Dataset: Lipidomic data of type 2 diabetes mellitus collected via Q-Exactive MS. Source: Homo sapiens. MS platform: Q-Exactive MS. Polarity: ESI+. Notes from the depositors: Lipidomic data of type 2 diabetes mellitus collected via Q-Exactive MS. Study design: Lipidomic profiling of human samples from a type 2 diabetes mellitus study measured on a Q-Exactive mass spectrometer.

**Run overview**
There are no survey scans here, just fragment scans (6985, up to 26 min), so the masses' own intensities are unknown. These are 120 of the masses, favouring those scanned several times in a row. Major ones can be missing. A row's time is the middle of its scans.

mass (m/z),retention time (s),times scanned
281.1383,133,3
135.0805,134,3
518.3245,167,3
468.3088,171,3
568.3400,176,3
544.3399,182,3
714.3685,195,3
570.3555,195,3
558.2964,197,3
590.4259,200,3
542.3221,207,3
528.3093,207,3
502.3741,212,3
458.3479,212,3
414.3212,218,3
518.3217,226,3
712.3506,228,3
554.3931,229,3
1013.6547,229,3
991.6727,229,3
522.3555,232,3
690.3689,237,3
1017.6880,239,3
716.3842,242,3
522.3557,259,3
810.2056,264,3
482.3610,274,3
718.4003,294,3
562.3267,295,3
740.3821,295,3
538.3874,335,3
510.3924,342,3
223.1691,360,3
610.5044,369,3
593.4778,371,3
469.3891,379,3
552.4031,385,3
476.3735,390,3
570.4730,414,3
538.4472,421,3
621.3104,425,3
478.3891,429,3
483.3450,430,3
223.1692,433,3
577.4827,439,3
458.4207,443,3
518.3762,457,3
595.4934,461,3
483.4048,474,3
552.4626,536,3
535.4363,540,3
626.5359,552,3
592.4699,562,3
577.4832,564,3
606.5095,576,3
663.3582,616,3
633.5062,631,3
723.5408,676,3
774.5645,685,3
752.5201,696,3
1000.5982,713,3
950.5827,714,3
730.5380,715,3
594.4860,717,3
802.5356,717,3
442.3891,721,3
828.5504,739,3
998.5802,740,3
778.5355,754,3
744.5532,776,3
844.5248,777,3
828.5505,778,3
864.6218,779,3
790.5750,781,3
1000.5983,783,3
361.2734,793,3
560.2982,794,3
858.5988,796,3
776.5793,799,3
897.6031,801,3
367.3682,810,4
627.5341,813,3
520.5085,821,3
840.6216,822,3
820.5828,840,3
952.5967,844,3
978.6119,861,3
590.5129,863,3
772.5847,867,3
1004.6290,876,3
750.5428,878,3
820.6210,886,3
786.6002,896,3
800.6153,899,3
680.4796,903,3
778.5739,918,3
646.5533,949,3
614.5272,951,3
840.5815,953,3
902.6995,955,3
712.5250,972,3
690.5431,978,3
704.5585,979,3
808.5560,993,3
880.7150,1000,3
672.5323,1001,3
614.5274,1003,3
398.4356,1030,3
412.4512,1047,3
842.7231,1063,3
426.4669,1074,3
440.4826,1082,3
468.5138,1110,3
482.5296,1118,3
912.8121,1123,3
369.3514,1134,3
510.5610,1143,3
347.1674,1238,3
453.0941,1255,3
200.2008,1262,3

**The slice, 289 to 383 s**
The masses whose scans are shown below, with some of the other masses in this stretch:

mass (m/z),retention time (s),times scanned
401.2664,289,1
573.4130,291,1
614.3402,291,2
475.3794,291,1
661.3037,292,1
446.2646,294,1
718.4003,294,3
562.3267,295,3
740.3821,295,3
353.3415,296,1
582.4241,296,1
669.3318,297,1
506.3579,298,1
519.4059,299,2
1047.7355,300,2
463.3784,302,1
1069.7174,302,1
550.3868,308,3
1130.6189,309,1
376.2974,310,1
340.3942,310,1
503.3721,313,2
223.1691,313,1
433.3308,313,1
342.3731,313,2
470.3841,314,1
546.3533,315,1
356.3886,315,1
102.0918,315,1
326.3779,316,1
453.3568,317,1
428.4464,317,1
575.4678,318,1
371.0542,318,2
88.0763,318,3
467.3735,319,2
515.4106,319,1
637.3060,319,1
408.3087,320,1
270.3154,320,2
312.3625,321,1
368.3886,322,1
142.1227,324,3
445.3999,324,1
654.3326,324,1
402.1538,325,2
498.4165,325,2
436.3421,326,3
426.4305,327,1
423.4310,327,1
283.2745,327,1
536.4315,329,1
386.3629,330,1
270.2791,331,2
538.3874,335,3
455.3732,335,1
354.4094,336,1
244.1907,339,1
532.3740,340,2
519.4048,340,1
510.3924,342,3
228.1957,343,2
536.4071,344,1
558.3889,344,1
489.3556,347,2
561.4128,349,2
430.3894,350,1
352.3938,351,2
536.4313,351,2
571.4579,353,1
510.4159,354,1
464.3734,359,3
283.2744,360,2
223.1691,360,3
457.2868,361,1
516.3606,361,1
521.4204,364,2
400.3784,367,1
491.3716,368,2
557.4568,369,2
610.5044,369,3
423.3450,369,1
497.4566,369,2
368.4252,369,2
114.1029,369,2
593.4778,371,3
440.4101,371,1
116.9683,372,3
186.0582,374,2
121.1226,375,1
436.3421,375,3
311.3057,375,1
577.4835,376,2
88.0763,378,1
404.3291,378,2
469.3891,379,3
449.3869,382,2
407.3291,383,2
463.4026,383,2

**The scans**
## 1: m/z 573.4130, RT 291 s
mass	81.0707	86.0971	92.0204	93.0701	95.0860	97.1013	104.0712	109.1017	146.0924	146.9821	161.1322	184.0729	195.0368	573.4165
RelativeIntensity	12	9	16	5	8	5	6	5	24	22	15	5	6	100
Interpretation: By mass alone: 146.0924 C5H12N3O2+, 109.1017 C8H13+, 104.0712 C4H10NO2+, 97.1013 C7H13+, 95.0860 C7H11+, 93.0701 C7H9+, 86.0971 C5H12N+.

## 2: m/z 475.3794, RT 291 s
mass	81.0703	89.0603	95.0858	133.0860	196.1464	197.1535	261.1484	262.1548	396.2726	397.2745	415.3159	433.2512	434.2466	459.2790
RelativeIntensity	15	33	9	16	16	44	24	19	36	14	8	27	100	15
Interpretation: By mass alone: 133.0860 C6H13O3+, 95.0858 C7H11+, 89.0603 C4H9O2+, 81.0703 C6H9+. Often a marker: 133.0860 (polyethylene glycol unit), 89.0603 (polyethylene glycol unit); isomers are possible.

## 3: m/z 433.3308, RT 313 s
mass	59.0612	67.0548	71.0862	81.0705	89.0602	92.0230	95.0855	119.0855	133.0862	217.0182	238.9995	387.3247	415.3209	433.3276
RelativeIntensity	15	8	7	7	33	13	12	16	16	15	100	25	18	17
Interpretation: Best ion formula, uncertain: C27H45O4+. Much of the strong signal is not assigned to this ion.

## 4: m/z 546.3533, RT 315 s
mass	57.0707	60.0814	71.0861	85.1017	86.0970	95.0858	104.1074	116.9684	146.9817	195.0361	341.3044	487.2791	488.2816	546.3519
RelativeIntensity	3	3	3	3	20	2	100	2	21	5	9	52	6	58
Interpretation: Ion C26H54NNaO7P+, likely [M+Na]+ of C26H54NO7P; structure open. Likely class: Glycerophospholipids.
Peaks:
546.3519 = C26H54NNaO7P+ (precursor)
146.9817 = C2H5NaO4P+
104.1074 = C5H14NO+
86.0970 = C5H12N+

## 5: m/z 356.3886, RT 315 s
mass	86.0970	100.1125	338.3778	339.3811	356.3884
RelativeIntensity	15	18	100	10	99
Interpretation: Ion C23H50NO+, likely [M+H]+ of C23H49NO; structure open.

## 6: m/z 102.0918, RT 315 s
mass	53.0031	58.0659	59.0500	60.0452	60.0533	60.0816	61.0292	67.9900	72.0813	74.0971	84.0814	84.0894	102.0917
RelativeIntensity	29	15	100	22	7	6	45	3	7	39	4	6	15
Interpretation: Best ion formula, uncertain: C5H12NO+.
Peaks:
102.0917 = C5H12NO+ (precursor)
84.0814 = C5H10N+ (H2O lost)
74.0971 = C4H12N+ (CO lost)
72.0813 = C4H10N+ (CH2O lost)
60.0816 = C3H10N+ (C2H2O lost)
60.0452 = C2H6NO+ (C3H6 lost)
59.0500 = C3H7O+ (C2H5N lost)
58.0659 = C3H8N+ (C2H4O lost)

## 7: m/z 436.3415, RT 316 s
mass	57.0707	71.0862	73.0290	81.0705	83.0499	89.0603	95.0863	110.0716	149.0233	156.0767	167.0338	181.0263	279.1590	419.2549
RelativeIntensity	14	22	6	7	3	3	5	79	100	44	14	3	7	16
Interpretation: Ion C26H46NO4+, likely [M+NH4]+ of C26H42O4; structure open. Likely class: Benzene and substituted derivatives. This scan alone may not settle the call.
Candidates for C26H42O4 [M+NH4]+, with the chance of each:
Dinonyl phthalate, CCCCCCCCCOC(=O)c1ccccc1C(=O)OCCCCCCCCC 0.10
Octyl decyl phthalate, CCCCCCCCCCOC(=O)c1ccccc1C(=O)OCCCCCCCC 0.05
1-O-heptyl 2-O-undecyl benzene-1,2-dicarboxylate, CCCCCCCCCCCOC(=O)c1ccccc1C(=O)OCCCCCCC 0.03
bis(2-ethylheptyl) benzene-1,2-dicarboxylate, CCCCCC(CC)COC(=O)c1ccccc1C(=O)OCC(CC)CCCCC 0.03
other 0.79
Peaks:
167.0338 = C8H7O4+
149.0233 = C8H5O3+
95.0863 = C7H11+
81.0705 = C6H9+
73.0290 = C3H5O2+
71.0862 = C5H11+
57.0707 = C4H9+

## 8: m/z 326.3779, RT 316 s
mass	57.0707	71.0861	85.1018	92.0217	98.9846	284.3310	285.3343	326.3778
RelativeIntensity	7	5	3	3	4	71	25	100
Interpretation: Composition C22H48N+; not identified further.

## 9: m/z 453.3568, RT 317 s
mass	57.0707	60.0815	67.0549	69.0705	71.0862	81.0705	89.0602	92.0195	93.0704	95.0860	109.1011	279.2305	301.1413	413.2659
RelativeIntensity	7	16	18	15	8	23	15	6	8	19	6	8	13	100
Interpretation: Best ion formula, uncertain: C27H49O5+. Much of the strong signal is not assigned to this ion.

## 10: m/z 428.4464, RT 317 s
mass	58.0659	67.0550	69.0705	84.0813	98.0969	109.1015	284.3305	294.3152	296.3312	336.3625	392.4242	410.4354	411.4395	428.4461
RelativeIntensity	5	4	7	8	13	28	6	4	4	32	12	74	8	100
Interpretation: Ion C27H58NO2+, likely [M+H]+ of C27H57NO2; structure open.

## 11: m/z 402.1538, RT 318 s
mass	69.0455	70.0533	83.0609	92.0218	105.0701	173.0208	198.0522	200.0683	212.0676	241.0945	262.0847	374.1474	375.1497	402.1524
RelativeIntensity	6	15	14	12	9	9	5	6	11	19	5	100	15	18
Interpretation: By mass alone: 105.0701 C8H9+, 83.0609 C4H7N2+, 69.0455 C3H5N2+.

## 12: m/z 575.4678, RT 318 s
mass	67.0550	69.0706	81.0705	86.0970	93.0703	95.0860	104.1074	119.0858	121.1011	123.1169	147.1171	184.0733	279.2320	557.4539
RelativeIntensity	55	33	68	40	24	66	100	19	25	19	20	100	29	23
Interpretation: By mass alone: 147.1171 C11H15+, 123.1169 C9H15+, 121.1011 C9H13+, 119.0858 C9H11+, 104.1074 C5H14NO+, 95.0860 C7H11+, 93.0703 C7H9+, 86.0970 C5H12N+, 81.0705 C6H9+, 69.0706 C5H9+, 67.0550 C5H7+. Often a marker: 104.1074 (choline); isomers are possible.

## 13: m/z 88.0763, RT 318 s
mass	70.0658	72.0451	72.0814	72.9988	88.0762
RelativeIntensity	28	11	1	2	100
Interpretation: Ion C4H10NO+, likely [M+H]+ of C4H9NO; structure open.
Peaks:
88.0762 = C4H10NO+ (precursor)
72.0451 = C3H6NO+ (CH4 lost)
70.0658 = C4H8N+ (H2O lost)

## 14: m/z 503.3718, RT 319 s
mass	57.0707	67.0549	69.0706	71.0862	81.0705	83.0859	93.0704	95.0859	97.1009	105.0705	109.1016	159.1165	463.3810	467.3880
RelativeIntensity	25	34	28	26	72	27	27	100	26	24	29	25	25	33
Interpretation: Ranked ion formulas (unconfirmed): C31H51O5+ 0.29. By mass alone: 109.1016 C8H13+, 105.0705 C8H9+, 95.0859 C7H11+, 93.0704 C7H9+, 83.0859 C6H11+, 81.0705 C6H9+, 71.0862 C5H11+, 69.0706 C5H9+, 67.0549 C5H7+.

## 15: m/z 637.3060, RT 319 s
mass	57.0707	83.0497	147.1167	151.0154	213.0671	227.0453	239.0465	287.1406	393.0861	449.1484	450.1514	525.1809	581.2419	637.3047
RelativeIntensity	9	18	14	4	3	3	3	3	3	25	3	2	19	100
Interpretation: Ion C33H51O8P2+, likely [M+H]+ of C33H50O8P2; structure open.

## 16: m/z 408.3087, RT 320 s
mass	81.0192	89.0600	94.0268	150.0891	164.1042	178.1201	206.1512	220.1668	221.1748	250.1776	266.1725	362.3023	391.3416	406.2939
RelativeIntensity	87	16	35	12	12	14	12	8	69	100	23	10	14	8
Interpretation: By mass alone: 89.0600 C4H9O2+. Often a marker: 89.0600 (polyethylene glycol unit); isomers are possible.

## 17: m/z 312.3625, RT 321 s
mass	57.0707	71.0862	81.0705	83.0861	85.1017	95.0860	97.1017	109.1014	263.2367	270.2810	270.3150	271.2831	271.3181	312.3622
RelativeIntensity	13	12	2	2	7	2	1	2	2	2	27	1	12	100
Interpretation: Composition C21H46N+; not identified further.

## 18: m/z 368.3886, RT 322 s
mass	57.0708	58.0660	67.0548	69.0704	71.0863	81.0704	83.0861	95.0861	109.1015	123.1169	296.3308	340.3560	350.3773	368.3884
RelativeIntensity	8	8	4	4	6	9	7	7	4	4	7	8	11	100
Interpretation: Ion C24H50NO+, likely [M+H]+ of C24H49NO; structure open.
Peaks:
368.3884 = C24H50NO+ (precursor)
123.1169 = C9H15+
109.1015 = C8H13+
95.0861 = C7H11+
83.0861 = C6H11+
81.0704 = C6H9+
71.0863 = C5H11+
69.0704 = C5H9+
67.0548 = C5H7+
58.0660 = C3H8N+
57.0708 = C4H9+

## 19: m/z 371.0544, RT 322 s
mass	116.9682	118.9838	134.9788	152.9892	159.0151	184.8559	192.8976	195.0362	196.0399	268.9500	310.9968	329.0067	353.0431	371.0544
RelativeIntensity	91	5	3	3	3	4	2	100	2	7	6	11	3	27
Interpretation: Reads as metal adduct ion.

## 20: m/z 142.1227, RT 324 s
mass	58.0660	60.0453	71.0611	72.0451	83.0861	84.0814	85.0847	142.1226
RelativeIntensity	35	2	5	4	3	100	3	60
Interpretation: Ion C8H16NO+, likely [M+H]+ of C8H15NO; structure open.
Peaks:
142.1226 = C8H16NO+ (precursor)
84.0814 = C5H10N+ (C3H6O lost)
72.0451 = C3H6NO+ (C5H10 lost)
58.0660 = C3H8N+ (C5H8O lost)

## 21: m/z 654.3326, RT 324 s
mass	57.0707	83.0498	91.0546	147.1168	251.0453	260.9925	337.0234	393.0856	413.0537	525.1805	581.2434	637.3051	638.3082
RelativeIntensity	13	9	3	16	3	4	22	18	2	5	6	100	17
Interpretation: Elutes with scan 15, and the two masses fit one molecule, C33H50O8P2, as [M+H]+ there and [M+NH4]+ here. That would make the ion C33H54NO8P2+.

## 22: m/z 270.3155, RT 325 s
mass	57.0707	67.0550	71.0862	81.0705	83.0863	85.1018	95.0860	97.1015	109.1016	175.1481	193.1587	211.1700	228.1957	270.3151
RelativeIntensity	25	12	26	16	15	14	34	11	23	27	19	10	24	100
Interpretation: Composition C18H40N+; not identified further.

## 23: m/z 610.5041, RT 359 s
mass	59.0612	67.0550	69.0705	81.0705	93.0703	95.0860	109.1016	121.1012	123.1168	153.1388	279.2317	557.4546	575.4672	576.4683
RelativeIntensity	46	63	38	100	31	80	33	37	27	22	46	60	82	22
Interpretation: Best ion formula, uncertain: C36H68NO6+.
Peaks:
575.4672 = C36H63O5+ (H2O + NH3 lost)
123.1168 = C9H15+
121.1012 = C9H13+
109.1016 = C8H13+
95.0860 = C7H11+
93.0703 = C7H9+
81.0705 = C6H9+
69.0705 = C5H9+
67.0550 = C5H7+

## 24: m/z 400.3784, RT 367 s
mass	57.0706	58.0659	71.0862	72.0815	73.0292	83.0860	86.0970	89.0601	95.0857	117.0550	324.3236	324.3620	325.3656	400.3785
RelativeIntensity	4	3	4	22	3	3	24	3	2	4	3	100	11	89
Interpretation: Ion C24H50NO3+, likely [M+H]+ of C24H49NO3; structure open.

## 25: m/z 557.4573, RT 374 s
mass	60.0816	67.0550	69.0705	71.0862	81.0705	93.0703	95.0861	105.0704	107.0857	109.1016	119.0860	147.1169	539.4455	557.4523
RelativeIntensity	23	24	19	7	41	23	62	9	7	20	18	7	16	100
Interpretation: By mass alone: 147.1169 C11H15+, 119.0860 C9H11+, 109.1016 C8H13+, 107.0857 C8H11+, 105.0704 C8H9+, 95.0861 C7H11+, 93.0703 C7H9+, 81.0705 C6H9+, 71.0862 C5H11+, 69.0705 C5H9+.

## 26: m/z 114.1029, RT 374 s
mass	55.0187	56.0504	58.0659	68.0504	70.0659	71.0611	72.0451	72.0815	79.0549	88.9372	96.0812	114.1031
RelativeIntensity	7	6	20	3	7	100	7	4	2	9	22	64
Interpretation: Ion C5H12N3+, likely [M+H]+ of C5H11N3; structure open.
Peaks:
114.1031 = C5H12N3+ (precursor)
72.0815 = C4H10N+ (CH2N2 lost)
71.0611 = C3H7N2+ (C2H5N lost)
70.0659 = C4H8N+ (CH4N2 lost)
58.0659 = C3H8N+ (C2H4N2 lost)
56.0504 = C3H6N+ (C2H6N2 lost)

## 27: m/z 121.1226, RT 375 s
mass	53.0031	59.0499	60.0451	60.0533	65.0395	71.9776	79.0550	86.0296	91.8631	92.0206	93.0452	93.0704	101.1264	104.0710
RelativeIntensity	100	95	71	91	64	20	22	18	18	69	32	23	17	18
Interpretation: Unassigned.

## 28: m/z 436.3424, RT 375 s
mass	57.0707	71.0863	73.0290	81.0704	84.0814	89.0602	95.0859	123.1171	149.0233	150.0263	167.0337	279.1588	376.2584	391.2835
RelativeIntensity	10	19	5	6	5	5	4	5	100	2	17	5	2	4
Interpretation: Ion C26H46NO4+, likely [M+NH4]+ of C26H42O4; structure open. Likely class: Benzene and substituted derivatives.
Candidates for C26H42O4 [M+NH4]+, with the chance of each:
Dinonyl phthalate, CCCCCCCCCOC(=O)c1ccccc1C(=O)OCCCCCCCCC 0.11
Octyl decyl phthalate, CCCCCCCCCCOC(=O)c1ccccc1C(=O)OCCCCCCCC 0.05
1-O-heptyl 2-O-undecyl benzene-1,2-dicarboxylate, CCCCCCCCCCCOC(=O)c1ccccc1C(=O)OCCCCCCC 0.04
bis(2-ethylheptyl) benzene-1,2-dicarboxylate, CCCCCC(CC)COC(=O)c1ccccc1C(=O)OCC(CC)CCCCC 0.03
other 0.77
Peaks:
167.0337 = C8H7O4+
149.0233 = C8H5O3+
123.1171 = C9H15+
95.0859 = C7H11+
81.0704 = C6H9+
73.0290 = C3H5O2+
71.0863 = C5H11+
57.0707 = C4H9+

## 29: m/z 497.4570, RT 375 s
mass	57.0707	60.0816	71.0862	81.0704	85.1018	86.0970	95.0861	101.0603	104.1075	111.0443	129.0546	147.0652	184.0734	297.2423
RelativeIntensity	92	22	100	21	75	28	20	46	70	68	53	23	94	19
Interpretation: By mass alone: 129.0546 C6H9O3+, 111.0443 C6H7O2+, 104.1075 C5H14NO+, 101.0603 C5H9O2+, 95.0861 C7H11+, 86.0970 C5H12N+, 85.1018 C6H13+, 81.0704 C6H9+, 71.0862 C5H11+. Often a marker: 104.1075 (choline); isomers are possible.

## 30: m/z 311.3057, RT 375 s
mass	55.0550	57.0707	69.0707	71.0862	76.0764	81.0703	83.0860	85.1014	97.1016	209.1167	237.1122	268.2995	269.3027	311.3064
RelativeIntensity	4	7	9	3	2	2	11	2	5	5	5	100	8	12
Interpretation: Composition C19H39N2O+; not identified further.

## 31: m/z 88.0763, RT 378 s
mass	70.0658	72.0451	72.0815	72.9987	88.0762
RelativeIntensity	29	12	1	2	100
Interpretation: Ion C4H10NO+, likely [M+H]+ of C4H9NO; structure open.
Peaks:
88.0762 = C4H10NO+ (precursor)
72.0451 = C3H6NO+ (CH4 lost)
70.0658 = C4H8N+ (H2O lost)

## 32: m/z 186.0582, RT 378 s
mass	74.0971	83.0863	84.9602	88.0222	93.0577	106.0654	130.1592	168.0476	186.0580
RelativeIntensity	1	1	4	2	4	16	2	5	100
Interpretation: Best ion formula, uncertain: C8H12NO2S+.
Peaks:
186.0580 = C8H12NO2S+ (precursor)
168.0476 = C8H10NOS+ (H2O lost)
106.0654 = C7H8N+ (CH4O2S lost)
93.0577 = C6H7N+•
88.0222 = C3H6NS+ (C5H6O2 lost)

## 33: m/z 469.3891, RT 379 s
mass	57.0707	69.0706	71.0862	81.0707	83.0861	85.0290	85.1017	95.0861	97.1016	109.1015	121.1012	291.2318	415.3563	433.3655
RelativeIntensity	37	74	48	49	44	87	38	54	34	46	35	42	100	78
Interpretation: Best ion formula, uncertain: C28H53O5+. This scan alone may not settle the call.
Peaks:
121.1012 = C9H13+
109.1015 = C8H13+
97.1016 = C7H13+
95.0861 = C7H11+
85.1017 = C6H13+
85.0290 = C4H5O2+
83.0861 = C6H11+
81.0707 = C6H9+
71.0862 = C5H11+
69.0706 = C5H9+
57.0707 = C4H9+

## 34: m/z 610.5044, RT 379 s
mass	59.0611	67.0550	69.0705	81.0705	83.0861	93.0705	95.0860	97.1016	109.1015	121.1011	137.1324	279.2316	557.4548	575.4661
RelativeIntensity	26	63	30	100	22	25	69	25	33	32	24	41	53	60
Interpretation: Best ion formula, uncertain: C36H68NO6+.
Peaks:
137.1324 = C10H17+
121.1011 = C9H13+
109.1015 = C8H13+
97.1016 = C7H13+
95.0860 = C7H11+
93.0705 = C7H9+
83.0861 = C6H11+
81.0705 = C6H9+
69.0705 = C5H9+
67.0550 = C5H7+

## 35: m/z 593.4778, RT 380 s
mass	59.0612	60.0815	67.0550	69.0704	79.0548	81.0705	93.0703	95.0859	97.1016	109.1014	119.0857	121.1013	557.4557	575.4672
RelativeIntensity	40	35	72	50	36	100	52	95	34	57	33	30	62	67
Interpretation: Best ion formula, uncertain: C36H65O6+.
Peaks:
575.4672 = C36H63O5+ (H2O lost)
121.1013 = C9H13+
119.0857 = C9H11+
109.1014 = C8H13+
97.1016 = C7H13+
95.0859 = C7H11+
93.0703 = C7H9+
81.0705 = C6H9+
79.0548 = C6H7+
69.0704 = C5H9+
67.0550 = C5H7+

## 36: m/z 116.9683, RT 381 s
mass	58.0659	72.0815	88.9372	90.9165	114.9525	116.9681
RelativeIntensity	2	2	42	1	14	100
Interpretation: Reads as inorganic or metal-containing ion.

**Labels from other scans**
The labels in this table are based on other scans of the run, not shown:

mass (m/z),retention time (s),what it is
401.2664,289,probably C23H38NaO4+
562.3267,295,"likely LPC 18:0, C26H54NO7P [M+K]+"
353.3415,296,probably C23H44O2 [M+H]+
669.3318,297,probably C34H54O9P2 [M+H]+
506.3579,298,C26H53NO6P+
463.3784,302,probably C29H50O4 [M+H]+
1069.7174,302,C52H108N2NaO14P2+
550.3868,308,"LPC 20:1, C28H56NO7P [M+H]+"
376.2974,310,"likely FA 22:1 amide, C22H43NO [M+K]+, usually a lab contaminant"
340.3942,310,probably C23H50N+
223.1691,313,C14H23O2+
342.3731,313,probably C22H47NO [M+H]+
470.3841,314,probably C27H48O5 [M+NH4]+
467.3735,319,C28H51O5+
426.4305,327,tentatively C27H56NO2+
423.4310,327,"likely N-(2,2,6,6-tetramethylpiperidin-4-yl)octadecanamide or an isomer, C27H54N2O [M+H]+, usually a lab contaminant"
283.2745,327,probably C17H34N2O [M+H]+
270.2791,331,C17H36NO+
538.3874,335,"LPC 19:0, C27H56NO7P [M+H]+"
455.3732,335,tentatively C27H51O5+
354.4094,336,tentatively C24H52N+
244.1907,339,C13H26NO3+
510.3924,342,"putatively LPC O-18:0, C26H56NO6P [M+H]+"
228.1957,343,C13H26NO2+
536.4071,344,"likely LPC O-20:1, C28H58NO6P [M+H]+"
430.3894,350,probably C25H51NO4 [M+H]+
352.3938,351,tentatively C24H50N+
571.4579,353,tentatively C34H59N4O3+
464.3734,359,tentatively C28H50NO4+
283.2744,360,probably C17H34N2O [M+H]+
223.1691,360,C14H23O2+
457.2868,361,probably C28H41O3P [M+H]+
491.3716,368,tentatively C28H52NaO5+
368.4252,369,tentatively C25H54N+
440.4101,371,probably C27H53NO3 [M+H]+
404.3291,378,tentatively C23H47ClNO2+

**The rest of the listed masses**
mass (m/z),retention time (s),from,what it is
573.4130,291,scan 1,no label
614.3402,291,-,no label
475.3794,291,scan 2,no label
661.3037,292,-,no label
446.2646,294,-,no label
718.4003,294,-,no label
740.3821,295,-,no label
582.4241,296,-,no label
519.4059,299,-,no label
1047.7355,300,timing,probably [2M+H]+ of the molecule that gives 562.3267 (likely LPC 18:0)
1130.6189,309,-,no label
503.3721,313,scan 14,no label
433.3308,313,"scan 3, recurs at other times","tentatively C27H45O4+ (the spectrum may be mixed) (perhaps background, or a peak's tail)"
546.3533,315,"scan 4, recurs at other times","probably C26H54NO7P [M+Na]+ (perhaps background, or a peak's tail)"
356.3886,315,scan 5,probably C23H49NO [M+H]+
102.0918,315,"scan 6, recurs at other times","tentatively C5H12NO+ (perhaps background, or a peak's tail)"
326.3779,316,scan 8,probably C22H48N+
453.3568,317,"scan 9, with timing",probably [M+H]+ of the molecule that gives 470.3841 (C27H48O5)
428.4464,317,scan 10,probably C27H57NO2 [M+H]+
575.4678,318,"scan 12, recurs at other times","no label (perhaps background, or a peak's tail)"
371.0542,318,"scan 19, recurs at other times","probably a metal adduct ion (perhaps background, or a peak's tail)"
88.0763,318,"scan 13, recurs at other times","probably C4H9NO [M+H]+ (perhaps background, or a peak's tail)"
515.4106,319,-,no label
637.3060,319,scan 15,probably C33H50O8P2 [M+H]+
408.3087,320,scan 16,no label
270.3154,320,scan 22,probably C18H40N+
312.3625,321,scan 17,probably C21H46N+
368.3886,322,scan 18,probably C24H49NO [M+H]+
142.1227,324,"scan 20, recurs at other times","probably C8H15NO [M+H]+ (perhaps background, or a peak's tail)"
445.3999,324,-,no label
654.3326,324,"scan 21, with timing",probably [M+NH4]+ of the molecule that gives 637.3060 (C33H50O8P2)
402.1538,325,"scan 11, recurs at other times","no label (perhaps background, or a peak's tail)"
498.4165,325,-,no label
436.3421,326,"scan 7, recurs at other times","probably C26H42O4 [M+NH4]+ (perhaps background, or a peak's tail)"
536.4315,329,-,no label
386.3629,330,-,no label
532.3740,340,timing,probably [M+Na]+ of the molecule that gives 510.3924 (putatively LPC O-18:0)
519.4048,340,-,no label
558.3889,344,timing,probably [M+Na]+ of the molecule that gives 536.4071 (likely LPC O-20:1)
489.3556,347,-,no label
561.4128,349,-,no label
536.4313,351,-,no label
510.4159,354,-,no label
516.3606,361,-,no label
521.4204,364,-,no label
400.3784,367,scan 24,probably C24H49NO3 [M+H]+
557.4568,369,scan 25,no label
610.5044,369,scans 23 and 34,tentatively C36H68NO6+
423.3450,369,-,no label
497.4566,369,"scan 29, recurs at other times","no label (perhaps background, or a peak's tail)"
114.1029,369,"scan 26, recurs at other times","probably C5H11N3 [M+H]+ (perhaps background, or a peak's tail)"
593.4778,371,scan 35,tentatively C36H65O6+
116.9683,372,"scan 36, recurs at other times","probably an inorganic or metal-containing ion (perhaps background, or a peak's tail)"
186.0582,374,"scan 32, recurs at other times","tentatively C8H12NO2S+ (perhaps background, or a peak's tail)"
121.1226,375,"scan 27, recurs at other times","no label (perhaps background, or a peak's tail)"
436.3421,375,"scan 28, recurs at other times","probably C26H42O4 [M+NH4]+ (perhaps background, or a peak's tail)"
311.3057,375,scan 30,probably C19H39N2O+
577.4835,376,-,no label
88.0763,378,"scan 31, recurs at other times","probably C4H9NO [M+H]+ (perhaps background, or a peak's tail)"
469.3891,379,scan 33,tentatively C28H53O5+
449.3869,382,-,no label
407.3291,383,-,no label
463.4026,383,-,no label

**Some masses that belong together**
- At 295 s, 2 masses probably come from one molecule, likely LPC 18:0 (C26H54NO7P): 562.3267 [M+K]+ and 1047.7355 [2M+H]+.
- At 314 s, 2 masses probably come from one molecule, C27H48O5: 470.3841 [M+NH4]+ and 453.3568 [M+H]+.
- At 319 s, 2 masses probably come from one molecule, C33H50O8P2: 637.3060 [M+H]+ and 654.3326 [M+NH4]+.
- At 342 s, 2 masses probably come from one molecule, putatively LPC O-18:0 (C26H56NO6P): 510.3924 [M+H]+ and 532.3740 [M+Na]+.
- At 344 s, 2 masses probably come from one molecule, likely LPC O-20:1 (C28H58NO6P): 536.4071 [M+H]+ and 558.3889 [M+Na]+.